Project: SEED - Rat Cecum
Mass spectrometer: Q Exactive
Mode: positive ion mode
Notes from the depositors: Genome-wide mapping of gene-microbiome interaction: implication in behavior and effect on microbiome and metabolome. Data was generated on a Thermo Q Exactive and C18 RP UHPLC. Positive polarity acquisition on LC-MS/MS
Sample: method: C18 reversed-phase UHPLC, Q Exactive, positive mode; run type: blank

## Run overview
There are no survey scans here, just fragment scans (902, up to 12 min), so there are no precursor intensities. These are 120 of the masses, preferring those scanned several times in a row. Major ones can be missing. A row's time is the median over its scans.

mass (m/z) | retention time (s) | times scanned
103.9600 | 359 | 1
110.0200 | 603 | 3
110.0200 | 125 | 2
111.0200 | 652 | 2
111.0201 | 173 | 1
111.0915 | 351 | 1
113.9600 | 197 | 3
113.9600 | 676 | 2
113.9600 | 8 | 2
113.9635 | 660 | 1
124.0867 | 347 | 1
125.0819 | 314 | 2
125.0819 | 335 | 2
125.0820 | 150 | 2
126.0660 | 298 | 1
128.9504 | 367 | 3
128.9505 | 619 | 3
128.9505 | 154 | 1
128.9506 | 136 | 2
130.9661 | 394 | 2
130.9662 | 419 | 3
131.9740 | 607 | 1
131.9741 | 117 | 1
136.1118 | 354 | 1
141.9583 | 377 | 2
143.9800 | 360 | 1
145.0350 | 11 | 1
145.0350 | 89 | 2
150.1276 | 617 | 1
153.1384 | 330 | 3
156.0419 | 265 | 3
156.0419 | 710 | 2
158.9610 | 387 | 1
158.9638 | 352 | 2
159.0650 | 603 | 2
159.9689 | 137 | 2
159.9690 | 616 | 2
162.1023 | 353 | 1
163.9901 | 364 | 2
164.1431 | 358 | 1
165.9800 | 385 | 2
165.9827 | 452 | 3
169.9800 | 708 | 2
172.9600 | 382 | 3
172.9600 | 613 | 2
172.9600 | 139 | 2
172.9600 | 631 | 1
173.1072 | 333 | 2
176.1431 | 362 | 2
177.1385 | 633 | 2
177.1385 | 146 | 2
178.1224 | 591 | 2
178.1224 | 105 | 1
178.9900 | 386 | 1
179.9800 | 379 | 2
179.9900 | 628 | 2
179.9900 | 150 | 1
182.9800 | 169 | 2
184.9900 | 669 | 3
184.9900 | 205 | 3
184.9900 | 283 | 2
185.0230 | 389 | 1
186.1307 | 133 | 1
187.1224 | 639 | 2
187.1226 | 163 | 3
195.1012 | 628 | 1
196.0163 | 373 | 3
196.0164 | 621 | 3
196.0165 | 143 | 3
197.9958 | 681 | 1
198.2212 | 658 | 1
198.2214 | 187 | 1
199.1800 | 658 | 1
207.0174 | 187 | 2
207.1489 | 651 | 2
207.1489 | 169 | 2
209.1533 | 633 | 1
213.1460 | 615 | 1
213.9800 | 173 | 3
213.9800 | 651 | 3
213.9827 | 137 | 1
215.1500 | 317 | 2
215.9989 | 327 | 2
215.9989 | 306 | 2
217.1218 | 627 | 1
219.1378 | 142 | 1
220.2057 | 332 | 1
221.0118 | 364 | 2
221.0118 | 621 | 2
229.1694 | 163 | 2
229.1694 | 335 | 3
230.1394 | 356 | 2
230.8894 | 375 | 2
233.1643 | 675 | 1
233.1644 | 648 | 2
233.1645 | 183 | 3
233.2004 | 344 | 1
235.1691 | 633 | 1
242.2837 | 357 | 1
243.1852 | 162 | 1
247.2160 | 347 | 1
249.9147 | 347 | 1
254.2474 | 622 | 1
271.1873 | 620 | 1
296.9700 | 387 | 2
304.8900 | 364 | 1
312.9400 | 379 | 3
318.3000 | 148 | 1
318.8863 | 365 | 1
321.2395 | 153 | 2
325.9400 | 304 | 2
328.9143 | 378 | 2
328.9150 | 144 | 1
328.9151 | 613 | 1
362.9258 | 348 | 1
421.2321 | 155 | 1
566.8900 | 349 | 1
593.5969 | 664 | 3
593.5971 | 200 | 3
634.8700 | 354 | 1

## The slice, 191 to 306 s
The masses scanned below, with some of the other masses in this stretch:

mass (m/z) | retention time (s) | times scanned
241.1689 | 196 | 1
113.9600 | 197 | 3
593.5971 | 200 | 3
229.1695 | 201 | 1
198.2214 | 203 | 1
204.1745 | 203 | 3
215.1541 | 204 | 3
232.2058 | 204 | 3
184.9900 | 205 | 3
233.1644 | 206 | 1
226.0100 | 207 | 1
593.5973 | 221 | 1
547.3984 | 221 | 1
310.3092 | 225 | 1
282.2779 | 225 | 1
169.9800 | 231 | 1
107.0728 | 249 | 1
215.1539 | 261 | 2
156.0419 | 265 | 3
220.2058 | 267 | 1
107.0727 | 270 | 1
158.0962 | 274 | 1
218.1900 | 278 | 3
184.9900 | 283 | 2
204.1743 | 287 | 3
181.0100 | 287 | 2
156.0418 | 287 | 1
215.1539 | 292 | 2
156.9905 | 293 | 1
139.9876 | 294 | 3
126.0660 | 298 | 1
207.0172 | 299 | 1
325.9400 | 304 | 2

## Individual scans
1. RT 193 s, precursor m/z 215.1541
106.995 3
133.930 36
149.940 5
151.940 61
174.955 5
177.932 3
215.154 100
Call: Likely inorganic or metal-containing ion. Estimated probability 0.80.

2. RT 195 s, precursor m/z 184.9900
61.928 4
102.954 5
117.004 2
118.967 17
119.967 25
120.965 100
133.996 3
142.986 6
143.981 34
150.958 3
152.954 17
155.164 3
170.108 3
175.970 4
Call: Likely inorganic or metal-containing ion. Estimated probability 0.80.

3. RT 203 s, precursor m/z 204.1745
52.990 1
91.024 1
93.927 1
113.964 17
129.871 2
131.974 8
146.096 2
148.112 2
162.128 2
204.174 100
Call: Ion formula probably C14H22N+. A better scan would help confirm this.

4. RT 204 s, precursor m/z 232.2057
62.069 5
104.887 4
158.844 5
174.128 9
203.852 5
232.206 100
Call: Ion C16H26N+, likely [M+H]+ of C16H25N; structure open.

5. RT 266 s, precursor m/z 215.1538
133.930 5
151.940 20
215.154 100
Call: Ion formula probably C14H19N2+. Another ion of the same compound would help confirm this.

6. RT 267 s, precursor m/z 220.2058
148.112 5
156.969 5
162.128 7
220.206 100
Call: Ion formula probably C15H26N+. Estimated probability 0.89.
Peaks:
  148.112 C10H14N+ (loss of C5H12)
  162.128 C11H16N+ (loss of C4H10)
  220.206 C15H26N+ precursor

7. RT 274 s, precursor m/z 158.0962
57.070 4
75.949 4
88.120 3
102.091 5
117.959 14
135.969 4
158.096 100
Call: Likely inorganic or metal-containing ion. A better scan would help confirm this. Estimated probability 0.76.

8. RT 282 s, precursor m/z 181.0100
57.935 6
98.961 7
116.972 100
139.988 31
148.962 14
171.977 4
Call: Likely inorganic or metal-containing ion. Estimated probability 0.80.

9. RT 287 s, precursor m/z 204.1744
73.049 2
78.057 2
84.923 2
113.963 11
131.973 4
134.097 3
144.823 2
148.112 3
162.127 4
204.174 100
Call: Ion formula probably C14H22N+.

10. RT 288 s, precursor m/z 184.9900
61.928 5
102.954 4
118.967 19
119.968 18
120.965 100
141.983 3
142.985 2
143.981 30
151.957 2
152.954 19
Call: Likely inorganic or metal-containing ion. Estimated probability 0.80.

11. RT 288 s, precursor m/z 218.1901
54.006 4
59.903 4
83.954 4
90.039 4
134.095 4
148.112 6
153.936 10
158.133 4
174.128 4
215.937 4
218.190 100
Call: Ion formula probably C15H24N+.

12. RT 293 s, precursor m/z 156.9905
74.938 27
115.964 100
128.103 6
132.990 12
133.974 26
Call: Likely nickel adduct ion: NiC4H7N2O+. Estimated probability 0.84.

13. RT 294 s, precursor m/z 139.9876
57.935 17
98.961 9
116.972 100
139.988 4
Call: Likely inorganic or metal-containing ion. Estimated probability 0.80.

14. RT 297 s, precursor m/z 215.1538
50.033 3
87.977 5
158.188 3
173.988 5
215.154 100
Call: Ion formula probably C14H19N2+.

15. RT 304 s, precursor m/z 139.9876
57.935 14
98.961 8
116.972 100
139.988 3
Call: Likely inorganic or metal-containing ion. Estimated probability 0.80.

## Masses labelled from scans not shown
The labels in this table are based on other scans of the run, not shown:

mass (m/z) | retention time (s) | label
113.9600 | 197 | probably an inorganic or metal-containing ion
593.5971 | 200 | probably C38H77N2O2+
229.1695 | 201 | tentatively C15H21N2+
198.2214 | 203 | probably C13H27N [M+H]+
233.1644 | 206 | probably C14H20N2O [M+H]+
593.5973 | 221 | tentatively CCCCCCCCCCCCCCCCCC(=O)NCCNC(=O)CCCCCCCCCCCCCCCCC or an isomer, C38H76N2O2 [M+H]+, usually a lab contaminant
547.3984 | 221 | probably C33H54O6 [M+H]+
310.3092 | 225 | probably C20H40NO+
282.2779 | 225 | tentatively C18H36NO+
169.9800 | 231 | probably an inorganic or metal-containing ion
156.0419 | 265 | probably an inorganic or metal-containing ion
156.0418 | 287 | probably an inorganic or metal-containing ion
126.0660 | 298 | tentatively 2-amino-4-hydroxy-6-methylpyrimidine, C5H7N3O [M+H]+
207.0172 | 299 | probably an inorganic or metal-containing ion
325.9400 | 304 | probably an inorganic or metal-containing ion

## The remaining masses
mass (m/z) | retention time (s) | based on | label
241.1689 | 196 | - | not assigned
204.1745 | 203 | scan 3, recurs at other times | tentatively C14H22N+ (perhaps background, or a peak's tail)
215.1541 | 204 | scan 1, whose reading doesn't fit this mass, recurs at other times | not assigned (perhaps background, or a peak's tail)
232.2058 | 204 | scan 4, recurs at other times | probably C16H25N [M+H]+ (perhaps background, or a peak's tail)
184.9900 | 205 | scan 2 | probably an inorganic or metal-containing ion
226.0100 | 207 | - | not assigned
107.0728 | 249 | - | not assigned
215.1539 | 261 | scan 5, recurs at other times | tentatively C14H19N2+ (perhaps background, or a peak's tail)
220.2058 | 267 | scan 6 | tentatively C15H26N+
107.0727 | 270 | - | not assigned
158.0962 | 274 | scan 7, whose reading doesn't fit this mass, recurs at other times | not assigned (perhaps background, or a peak's tail)
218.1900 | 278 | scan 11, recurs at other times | tentatively C15H24N+ (perhaps background, or a peak's tail)
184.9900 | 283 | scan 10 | probably an inorganic or metal-containing ion
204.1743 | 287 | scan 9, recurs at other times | tentatively C14H22N+ (perhaps background, or a peak's tail)
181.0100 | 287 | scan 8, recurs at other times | probably an inorganic or metal-containing ion (perhaps background, or a peak's tail)
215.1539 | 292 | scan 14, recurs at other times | tentatively C14H19N2+ (perhaps background, or a peak's tail)
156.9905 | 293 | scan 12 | probably a nickel adduct ion
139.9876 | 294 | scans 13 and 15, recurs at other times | probably an inorganic or metal-containing ion (perhaps background, or a peak's tail)